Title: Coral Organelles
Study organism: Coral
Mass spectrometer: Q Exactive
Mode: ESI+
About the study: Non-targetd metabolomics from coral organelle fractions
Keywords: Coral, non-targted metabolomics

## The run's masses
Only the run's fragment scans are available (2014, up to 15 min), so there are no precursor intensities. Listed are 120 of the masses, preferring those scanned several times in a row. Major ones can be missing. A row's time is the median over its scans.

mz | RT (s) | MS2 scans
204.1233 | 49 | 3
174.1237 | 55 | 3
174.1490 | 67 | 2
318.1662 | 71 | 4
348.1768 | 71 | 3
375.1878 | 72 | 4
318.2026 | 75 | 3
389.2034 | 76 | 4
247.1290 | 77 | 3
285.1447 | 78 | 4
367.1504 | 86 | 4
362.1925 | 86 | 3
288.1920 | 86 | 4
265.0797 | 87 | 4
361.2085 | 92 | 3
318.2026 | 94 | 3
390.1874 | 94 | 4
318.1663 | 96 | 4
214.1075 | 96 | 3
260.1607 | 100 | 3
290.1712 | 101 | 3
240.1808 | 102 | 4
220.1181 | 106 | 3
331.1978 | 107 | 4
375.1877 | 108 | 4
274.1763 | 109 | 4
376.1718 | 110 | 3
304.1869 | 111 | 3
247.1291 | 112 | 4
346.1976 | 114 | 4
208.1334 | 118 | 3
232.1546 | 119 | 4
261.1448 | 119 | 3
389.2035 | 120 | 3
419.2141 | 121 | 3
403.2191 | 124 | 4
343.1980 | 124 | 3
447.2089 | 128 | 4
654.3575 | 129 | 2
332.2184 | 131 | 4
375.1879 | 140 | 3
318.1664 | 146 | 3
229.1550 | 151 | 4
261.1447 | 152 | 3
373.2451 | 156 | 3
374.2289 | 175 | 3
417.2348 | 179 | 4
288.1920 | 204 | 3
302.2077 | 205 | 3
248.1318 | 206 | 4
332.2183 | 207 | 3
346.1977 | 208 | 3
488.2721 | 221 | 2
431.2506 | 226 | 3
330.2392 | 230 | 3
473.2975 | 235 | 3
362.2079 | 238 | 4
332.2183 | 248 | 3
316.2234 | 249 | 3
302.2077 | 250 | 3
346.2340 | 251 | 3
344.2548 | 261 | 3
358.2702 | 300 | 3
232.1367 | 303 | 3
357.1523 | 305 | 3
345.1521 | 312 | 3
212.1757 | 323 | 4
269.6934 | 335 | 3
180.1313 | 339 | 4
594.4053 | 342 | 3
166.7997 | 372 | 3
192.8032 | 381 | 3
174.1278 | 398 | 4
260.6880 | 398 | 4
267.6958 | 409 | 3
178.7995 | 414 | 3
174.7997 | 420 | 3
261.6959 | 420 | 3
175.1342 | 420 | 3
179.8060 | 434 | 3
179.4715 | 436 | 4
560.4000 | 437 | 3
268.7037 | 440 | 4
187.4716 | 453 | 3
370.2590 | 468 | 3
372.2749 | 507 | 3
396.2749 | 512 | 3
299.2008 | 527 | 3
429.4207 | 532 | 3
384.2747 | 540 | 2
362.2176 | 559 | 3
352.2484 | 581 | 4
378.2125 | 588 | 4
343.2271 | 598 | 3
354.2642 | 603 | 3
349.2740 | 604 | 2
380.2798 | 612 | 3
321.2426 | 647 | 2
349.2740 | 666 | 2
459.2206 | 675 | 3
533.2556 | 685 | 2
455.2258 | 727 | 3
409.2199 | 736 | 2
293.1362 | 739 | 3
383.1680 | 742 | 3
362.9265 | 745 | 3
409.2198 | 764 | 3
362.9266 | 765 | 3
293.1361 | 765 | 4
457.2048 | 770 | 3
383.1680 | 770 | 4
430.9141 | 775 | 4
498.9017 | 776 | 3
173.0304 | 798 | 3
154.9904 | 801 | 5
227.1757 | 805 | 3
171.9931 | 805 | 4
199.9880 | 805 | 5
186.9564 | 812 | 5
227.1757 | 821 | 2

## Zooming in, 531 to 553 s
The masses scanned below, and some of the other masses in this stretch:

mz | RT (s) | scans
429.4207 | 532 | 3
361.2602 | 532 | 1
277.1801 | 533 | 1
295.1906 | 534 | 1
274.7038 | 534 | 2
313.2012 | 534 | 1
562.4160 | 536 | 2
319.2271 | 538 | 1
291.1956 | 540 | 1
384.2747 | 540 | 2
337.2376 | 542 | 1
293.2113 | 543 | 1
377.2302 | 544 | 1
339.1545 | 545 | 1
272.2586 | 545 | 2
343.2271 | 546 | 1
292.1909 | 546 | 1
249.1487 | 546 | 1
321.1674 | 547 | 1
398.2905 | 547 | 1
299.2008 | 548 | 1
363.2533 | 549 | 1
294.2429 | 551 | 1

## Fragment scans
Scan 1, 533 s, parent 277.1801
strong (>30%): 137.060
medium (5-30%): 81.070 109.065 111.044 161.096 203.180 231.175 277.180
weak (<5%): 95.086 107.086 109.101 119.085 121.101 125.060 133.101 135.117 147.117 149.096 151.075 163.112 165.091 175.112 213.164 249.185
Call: The ion is C17H25O3+. Estimated probability 1.00.
Peaks:
  81.070 = C6H9+
  109.065 = C7H9O+
  111.044 = C6H7O2+
  137.060 = C8H9O2+
  147.117 = C11H15+
  161.096 = C11H13O+
  175.112 = C12H15O+
  203.180 = C15H23+ (loss of C2H2O3)
  231.175 = C16H23O+ (loss of CH2O2)
  249.185 = C16H25O2+ (loss of CO)
  277.180 = C17H25O3+ (precursor)

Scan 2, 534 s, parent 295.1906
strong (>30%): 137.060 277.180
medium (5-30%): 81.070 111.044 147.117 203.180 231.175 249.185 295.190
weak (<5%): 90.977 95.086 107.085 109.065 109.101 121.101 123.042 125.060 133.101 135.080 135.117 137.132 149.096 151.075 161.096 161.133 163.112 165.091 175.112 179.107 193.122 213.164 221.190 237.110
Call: The ion is C17H27O4+. Estimated probability 0.99.
Peaks:
  81.070 = C6H9+
  111.044 = C6H7O2+
  135.117 = C10H15+
  137.060 = C8H9O2+
  147.117 = C11H15+
  161.096 = C11H13O+
  175.112 = C12H15O+
  203.180 = C15H23+ (loss of C2H4O4)
  231.175 = C16H23O+ (loss of CH2O2 + H2O)
  249.185 = C16H25O2+ (loss of CH2O2)
  277.180 = C17H25O3+ (loss of H2O)
  295.190 = C17H27O4+ (precursor)

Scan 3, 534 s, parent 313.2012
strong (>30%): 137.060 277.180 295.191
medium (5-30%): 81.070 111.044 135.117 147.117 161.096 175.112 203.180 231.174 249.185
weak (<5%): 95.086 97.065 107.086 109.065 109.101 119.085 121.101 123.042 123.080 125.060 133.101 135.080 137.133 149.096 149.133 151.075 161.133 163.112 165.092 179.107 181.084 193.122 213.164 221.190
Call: The ion is C17H29O5+. Estimated probability 0.99.
Peaks:
  81.070 = C6H9+
  111.044 = C6H7O2+
  121.101 = C9H13+
  135.117 = C10H15+
  137.060 = C8H9O2+
  147.117 = C11H15+
  149.096 = C10H13O+
  161.096 = C11H13O+
  179.107 = C11H15O2+
  203.180 = C15H23+
  213.164 = C16H21+
  231.174 = C16H23O+
  249.185 = C16H25O2+ (loss of CH2O2 + H2O)
  277.180 = C17H25O3+ (loss of 2 H2O)
  295.191 = C17H27O4+ (loss of H2O)

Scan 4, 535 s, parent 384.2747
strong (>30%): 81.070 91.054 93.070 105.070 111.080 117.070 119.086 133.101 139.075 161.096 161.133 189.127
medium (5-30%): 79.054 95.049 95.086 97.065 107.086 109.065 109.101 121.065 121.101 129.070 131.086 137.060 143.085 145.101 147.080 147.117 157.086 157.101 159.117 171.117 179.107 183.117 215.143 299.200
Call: The ion is C21H38NO5+. Estimated probability 0.99.
Peaks:
  79.054 = C6H7+
  81.070 = C6H9+
  91.054 = C7H7+
  93.070 = C7H9+
  95.049 = C6H7O+
  95.086 = C7H11+
  97.065 = C6H9O+
  105.070 = C8H9+
  107.086 = C8H11+
  109.065 = C7H9O+
  109.101 = C8H13+
  111.080 = C7H11O+
  117.070 = C9H9+
  119.086 = C9H11+
  121.065 = C8H9O+
  121.101 = C9H13+
  129.070 = C10H9+
  131.086 = C10H11+
  133.101 = C10H13+
  137.060 = C8H9O2+
  139.075 = C8H11O2+
  143.085 = C11H11+
  145.101 = C11H13+
  147.080 = C10H11O+
  147.117 = C11H15+
  157.086 = C8H13O3+
  157.101 = C12H13+
  159.117 = C12H15+
  161.096 = C11H13O+
  161.133 = C12H17+
  171.117 = C13H15+
  179.107 = C11H15O2+
  183.117 = C14H15+
  189.127 = C13H17O+
  299.200 = C20H27O2+

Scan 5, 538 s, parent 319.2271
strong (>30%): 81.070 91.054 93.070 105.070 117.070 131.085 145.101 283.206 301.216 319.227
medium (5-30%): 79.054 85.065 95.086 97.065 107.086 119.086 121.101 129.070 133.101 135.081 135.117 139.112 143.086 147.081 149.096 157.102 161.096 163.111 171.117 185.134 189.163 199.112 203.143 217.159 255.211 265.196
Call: The ion is C20H31O3+. Estimated probability 1.00.
Peaks:
  79.054 = C6H7+
  81.070 = C6H9+
  85.065 = C5H9O+
  91.054 = C7H7+
  93.070 = C7H9+
  95.086 = C7H11+
  97.065 = C6H9O+
  105.070 = C8H9+
  107.086 = C8H11+
  117.070 = C9H9+
  119.086 = C9H11+
  121.101 = C9H13+
  129.070 = C10H9+
  131.085 = C10H11+
  133.101 = C10H13+
  135.081 = C9H11O+
  135.117 = C10H15+
  139.112 = C9H15O+
  143.086 = C11H11+
  145.101 = C11H13+
  147.081 = C10H11O+
  149.096 = C10H13O+
  157.102 = C12H13+
  161.096 = C11H13O+
  163.111 = C11H15O+
  171.117 = C13H15+
  185.134 = C14H17+
  189.163 = C14H21+
  203.143 = C14H19O+
  217.159 = C15H21O+
  255.211 = C19H27+ (loss of CH2O2 + H2O)
  265.196 = C20H25+ (loss of 3 H2O)
  283.206 = C20H27O+ (loss of 2 H2O)
  301.216 = C20H29O2+ (loss of H2O)
  319.227 = C20H31O3+ (precursor)

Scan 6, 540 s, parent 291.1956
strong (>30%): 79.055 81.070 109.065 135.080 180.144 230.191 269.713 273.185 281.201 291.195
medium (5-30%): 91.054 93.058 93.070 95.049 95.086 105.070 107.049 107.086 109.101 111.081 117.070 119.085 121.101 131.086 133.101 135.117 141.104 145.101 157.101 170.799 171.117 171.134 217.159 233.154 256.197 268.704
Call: The ion is C18H27O3+. Estimated probability 1.00.
Peaks:
  79.055 = C6H7+
  81.070 = C6H9+
  91.054 = C7H7+
  93.070 = C7H9+
  95.049 = C6H7O+
  95.086 = C7H11+
  105.070 = C8H9+
  107.049 = C7H7O+
  107.086 = C8H11+
  109.065 = C7H9O+
  109.101 = C8H13+
  111.081 = C7H11O+
  117.070 = C9H9+
  119.085 = C9H11+
  121.101 = C9H13+
  131.086 = C10H11+
  133.101 = C10H13+
  135.080 = C9H11O+
  135.117 = C10H15+
  145.101 = C11H13+
  157.101 = C12H13+
  171.117 = C13H15+
  217.159 = C15H21O+ (loss of C3H6O2)
  233.154 = C15H21O2+ (loss of C3H6O)
  273.185 = C18H25O2+ (loss of H2O)
  291.195 = C18H27O3+ (precursor)

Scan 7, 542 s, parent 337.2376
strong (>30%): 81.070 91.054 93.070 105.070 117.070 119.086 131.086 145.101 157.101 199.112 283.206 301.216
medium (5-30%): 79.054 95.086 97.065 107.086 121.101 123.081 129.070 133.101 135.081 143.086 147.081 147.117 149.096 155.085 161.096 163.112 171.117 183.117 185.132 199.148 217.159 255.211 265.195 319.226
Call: Likely formula C20H32O4 ([M+H]+, ion C20H33O4+). Estimated probability 0.73.
Candidates for C20H32O4 [M+H]+, with the chance of each:
  8% PGB1, CCCCCC(O)C=CC1=C(CCCCCCC(=O)O)C(=O)CC1
  92% not listed
Peaks:
  79.054 = C6H7+
  81.070 = C6H9+
  91.054 = C7H7+
  93.070 = C7H9+
  95.086 = C7H11+
  97.065 = C6H9O+
  105.070 = C8H9+
  107.086 = C8H11+
  117.070 = C9H9+
  119.086 = C9H11+
  121.101 = C9H13+
  123.081 = C8H11O+
  129.070 = C10H9+
  131.086 = C10H11+
  133.101 = C10H13+
  135.081 = C9H11O+
  143.086 = C11H11+
  145.101 = C11H13+
  147.081 = C10H11O+
  147.117 = C11H15+
  149.096 = C10H13O+
  155.085 = C12H11+
  157.101 = C12H13+
  161.096 = C11H13O+
  163.112 = C11H15O+
  171.117 = C13H15+
  183.117 = C14H15+
  185.132 = C14H17+
  217.159 = C15H21O+
  255.211 = C19H27+
  265.195 = C20H25+
  283.206 = C20H27O+ (loss of 3 H2O)
  301.216 = C20H29O2+ (loss of 2 H2O)
  319.226 = C20H31O3+ (loss of H2O)

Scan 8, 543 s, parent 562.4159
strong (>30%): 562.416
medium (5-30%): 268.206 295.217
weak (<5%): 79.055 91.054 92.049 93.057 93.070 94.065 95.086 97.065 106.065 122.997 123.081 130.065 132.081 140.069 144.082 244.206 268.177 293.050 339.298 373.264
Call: Low-mass fragments fit 132.081 C9H10N+, 95.086 C7H11+, 92.049 C6H6N+. Formula: undetermined. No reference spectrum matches.

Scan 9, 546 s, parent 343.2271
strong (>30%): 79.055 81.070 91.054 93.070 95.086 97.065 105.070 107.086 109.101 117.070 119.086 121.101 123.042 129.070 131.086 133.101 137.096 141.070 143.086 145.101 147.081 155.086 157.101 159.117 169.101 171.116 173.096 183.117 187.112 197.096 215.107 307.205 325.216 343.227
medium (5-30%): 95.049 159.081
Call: The ion is C22H31O3+. Estimated probability 1.00.
Peaks:
  79.055 = C6H7+
  81.070 = C6H9+
  91.054 = C7H7+
  93.070 = C7H9+
  95.049 = C6H7O+
  95.086 = C7H11+
  97.065 = C6H9O+
  105.070 = C8H9+
  107.086 = C8H11+
  109.101 = C8H13+
  117.070 = C9H9+
  119.086 = C9H11+
  121.101 = C9H13+
  129.070 = C10H9+
  131.086 = C10H11+
  133.101 = C10H13+
  137.096 = C9H13O+
  141.070 = C11H9+
  143.086 = C11H11+
  145.101 = C11H13+
  147.081 = C10H11O+
  155.086 = C12H11+
  157.101 = C12H13+
  159.081 = C11H11O+
  159.117 = C12H15+
  169.101 = C13H13+
  171.116 = C13H15+
  173.096 = C12H13O+
  183.117 = C14H15+
  187.112 = C13H15O+
  197.096 = C14H13O+
  215.107 = C14H15O2+
  307.205 = C22H27O+ (loss of 2 H2O)
  325.216 = C22H29O2+ (loss of H2O)
  343.227 = C22H31O3+ (precursor)

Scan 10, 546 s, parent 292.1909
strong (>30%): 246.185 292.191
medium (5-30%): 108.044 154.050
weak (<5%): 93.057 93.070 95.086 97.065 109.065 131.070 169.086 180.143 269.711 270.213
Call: Likely formula C17H25NO3 ([M+H]+, ion C17H26NO3+). Estimated probability 0.84.
Peaks:
  108.044 = C6H6NO+
  154.050 = C7H8NO3+
  246.185 = C16H24NO+ (loss of CH2O2)
  292.191 = C17H26NO3+ (precursor)

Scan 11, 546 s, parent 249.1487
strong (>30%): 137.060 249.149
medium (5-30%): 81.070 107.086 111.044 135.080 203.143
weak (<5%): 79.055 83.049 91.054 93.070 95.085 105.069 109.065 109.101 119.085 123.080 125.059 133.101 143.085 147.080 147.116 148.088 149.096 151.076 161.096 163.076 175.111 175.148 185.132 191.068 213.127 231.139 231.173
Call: Likely formula C15H20O3 ([M+H]+, ion C15H21O3+). Estimated probability 0.80.
Peaks:
  79.055 = C6H7+
  81.070 = C6H9+
  91.054 = C7H7+
  95.085 = C7H11+
  107.086 = C8H11+
  109.065 = C7H9O+
  111.044 = C6H7O2+
  119.085 = C9H11+
  125.059 = C7H9O2+
  133.101 = C10H13+
  135.080 = C9H11O+
  137.060 = C8H9O2+
  147.080 = C10H11O+
  149.096 = C10H13O+
  151.076 = C9H11O2+ (loss of C6H10O)
  161.096 = C11H13O+ (loss of C4H8O2)
  185.132 = C14H17+ (loss of CH2O2 + H2O)
  203.143 = C14H19O+ (loss of CH2O2)
  231.139 = C15H19O2+ (loss of H2O)
  249.149 = C15H21O3+ (precursor)

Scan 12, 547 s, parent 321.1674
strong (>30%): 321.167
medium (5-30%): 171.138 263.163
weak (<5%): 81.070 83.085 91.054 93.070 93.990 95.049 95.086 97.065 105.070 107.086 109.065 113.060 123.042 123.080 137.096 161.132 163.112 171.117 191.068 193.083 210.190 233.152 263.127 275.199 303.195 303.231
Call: Best ion formula, uncertain: C16H26NaO5+. Estimated probability 0.60.
Peaks:
  81.070 = C6H9+
  83.085 = C6H11+
  91.054 = C7H7+
  93.070 = C7H9+
  95.049 = C6H7O+
  95.086 = C7H11+
  97.065 = C6H9O+
  105.070 = C8H9+
  107.086 = C8H11+
  109.065 = C7H9O+
  113.060 = C6H9O2+
  123.042 = C5H8NaO2+
  123.080 = C8H11O+
  137.096 = C9H13O+
  161.132 = C12H17+
  163.112 = C11H15O+
  171.117 = C13H15+
  171.138 = C10H19O2+
  191.068 = C9H12NaO3+
  233.152 = C13H22NaO2+ (loss of C3H4O3)
  263.127 = C13H20NaO4+ (loss of C3H6O)
  263.163 = C14H24NaO3+ (loss of C2H2O2)
  321.167 = C16H26NaO5+ (precursor)

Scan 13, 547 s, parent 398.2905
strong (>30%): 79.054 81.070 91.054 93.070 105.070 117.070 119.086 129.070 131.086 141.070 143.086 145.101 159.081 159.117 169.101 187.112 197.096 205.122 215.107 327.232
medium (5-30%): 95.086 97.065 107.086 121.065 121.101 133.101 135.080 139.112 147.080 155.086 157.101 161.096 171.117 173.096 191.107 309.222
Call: The ion is C22H40NO5+. Estimated probability 1.00.
Peaks:
  79.054 = C6H7+
  81.070 = C6H9+
  91.054 = C7H7+
  93.070 = C7H9+
  95.086 = C7H11+
  97.065 = C6H9O+
  105.070 = C8H9+
  107.086 = C8H11+
  117.070 = C9H9+
  119.086 = C9H11+
  121.065 = C8H9O+
  121.101 = C9H13+
  129.070 = C10H9+
  131.086 = C10H11+
  133.101 = C10H13+
  135.080 = C9H11O+
  139.112 = C9H15O+
  141.070 = C11H9+
  143.086 = C11H11+
  145.101 = C11H13+
  147.080 = C10H11O+
  155.086 = C12H11+
  157.101 = C12H13+
  159.081 = C11H11O+
  159.117 = C12H15+
  161.096 = C11H13O+
  169.101 = C13H13+
  171.117 = C13H15+
  173.096 = C12H13O+
  187.112 = C13H15O+
  191.107 = C12H15O2+
  197.096 = C14H13O+
  205.122 = C13H17O2+
  215.107 = C14H15O2+
  309.222 = C22H29O+
  327.232 = C22H31O2+

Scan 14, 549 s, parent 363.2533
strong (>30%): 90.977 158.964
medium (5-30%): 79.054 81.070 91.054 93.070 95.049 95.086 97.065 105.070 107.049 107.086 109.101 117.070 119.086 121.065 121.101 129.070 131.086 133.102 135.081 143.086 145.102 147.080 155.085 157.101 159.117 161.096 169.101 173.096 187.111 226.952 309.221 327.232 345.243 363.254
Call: The ion is C22H35O4+. Estimated probability 1.00.
Peaks:
  79.054 = C6H7+
  81.070 = C6H9+
  91.054 = C7H7+
  93.070 = C7H9+
  95.049 = C6H7O+
  95.086 = C7H11+
  97.065 = C6H9O+
  105.070 = C8H9+
  107.049 = C7H7O+
  107.086 = C8H11+
  109.101 = C8H13+
  117.070 = C9H9+
  119.086 = C9H11+
  121.065 = C8H9O+
  121.101 = C9H13+
  129.070 = C10H9+
  131.086 = C10H11+
  133.102 = C10H13+
  135.081 = C9H11O+
  143.086 = C11H11+
  145.102 = C11H13+
  147.080 = C10H11O+
  155.085 = C12H11+
  157.101 = C12H13+
  159.117 = C12H15+
  161.096 = C11H13O+
  169.101 = C13H13+
  173.096 = C12H13O+
  187.111 = C13H15O+
  309.221 = C22H29O+ (loss of 3 H2O)
  327.232 = C22H31O2+ (loss of 2 H2O)
  345.243 = C22H33O3+ (loss of H2O)
  363.254 = C22H35O4+ (precursor)

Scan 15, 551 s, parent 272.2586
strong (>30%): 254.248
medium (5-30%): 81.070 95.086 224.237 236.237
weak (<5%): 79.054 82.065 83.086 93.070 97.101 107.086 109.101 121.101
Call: Likely formula C16H33NO2 ([M+H]+, ion C16H34NO2+). Estimated probability 0.99.
Peaks:
  81.070 = C6H9+
  83.086 = C6H11+
  93.070 = C7H9+
  95.086 = C7H11+
  224.237 = C15H30N+ (loss of CH4O2)
  236.237 = C16H30N+ (loss of 2 H2O)
  254.248 = C16H32NO+ (loss of H2O)

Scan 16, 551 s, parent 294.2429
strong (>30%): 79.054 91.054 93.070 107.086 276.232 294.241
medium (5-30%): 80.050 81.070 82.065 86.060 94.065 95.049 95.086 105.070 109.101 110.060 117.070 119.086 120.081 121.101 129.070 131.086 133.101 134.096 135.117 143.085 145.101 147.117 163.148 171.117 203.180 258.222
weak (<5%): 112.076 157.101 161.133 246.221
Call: Tentatively the lipid SPB 18:4;O2 (C18H31NO2, [M+H]+). Estimated probability 0.70.
Peaks:
  79.054 = C6H7+
  80.050 = C5H6N+
  81.070 = C6H9+
  82.065 = C5H8N+
  86.060 = C4H8NO+
  91.054 = C7H7+
  93.070 = C7H9+
  94.065 = C6H8N+
  95.049 = C6H7O+
  95.086 = C7H11+
  105.070 = C8H9+
  107.086 = C8H11+
  109.101 = C8H13+
  110.060 = C6H8NO+
  112.076 = C6H10NO+
  117.070 = C9H9+
  119.086 = C9H11+
  120.081 = C8H10N+
  121.101 = C9H13+
  129.070 = C10H9+
  131.086 = C10H11+
  133.101 = C10H13+
  134.096 = C9H12N+
  135.117 = C10H15+
  143.085 = C11H11+
  145.101 = C11H13+
  147.117 = C11H15+
  157.101 = C12H13+
  161.133 = C12H17+
  163.148 = C12H19+
  203.180 = C15H23+ (loss of C3H9NO2)
  246.221 = C17H28N+ (loss of CH4O2)
  258.222 = C18H28N+ (loss of 2 H2O)
  276.232 = C18H30NO+ (loss of H2O)
  294.241 = C18H32NO2+ (precursor)

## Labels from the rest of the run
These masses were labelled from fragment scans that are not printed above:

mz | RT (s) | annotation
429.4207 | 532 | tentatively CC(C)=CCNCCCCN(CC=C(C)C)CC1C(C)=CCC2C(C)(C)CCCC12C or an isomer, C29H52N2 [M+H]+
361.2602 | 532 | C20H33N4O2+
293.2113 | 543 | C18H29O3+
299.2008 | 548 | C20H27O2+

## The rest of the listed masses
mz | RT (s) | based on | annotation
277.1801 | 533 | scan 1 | C17H25O3+
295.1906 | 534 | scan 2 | C17H27O4+
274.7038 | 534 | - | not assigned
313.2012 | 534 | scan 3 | C17H29O5+
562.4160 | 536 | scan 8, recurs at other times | not assigned (perhaps background, or a peak's tail)
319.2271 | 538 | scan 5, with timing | probably [M+H-H2O]+ of the molecule that gives 337.2376 (C20H32O4)
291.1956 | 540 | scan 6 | C18H27O3+
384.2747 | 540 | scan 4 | C21H38NO5+
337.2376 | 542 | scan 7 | probably C20H32O4 [M+H]+
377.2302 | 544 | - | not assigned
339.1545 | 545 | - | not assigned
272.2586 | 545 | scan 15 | probably C16H33NO2 [M+H]+
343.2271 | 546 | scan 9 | C22H31O3+
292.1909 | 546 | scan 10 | probably C17H25NO3 [M+H]+
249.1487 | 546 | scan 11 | probably C15H20O3 [M+H]+
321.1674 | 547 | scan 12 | tentatively C16H26NaO5+
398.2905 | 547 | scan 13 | C22H40NO5+
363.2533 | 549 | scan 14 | C22H35O4+
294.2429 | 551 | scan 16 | tentatively SPB 18:4;O2, C18H31NO2 [M+H]+

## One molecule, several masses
- At 542 s, 2 masses probably come from one molecule, C20H32O4: 337.2376 [M+H]+ and 319.2271 [M+H-H2O]+.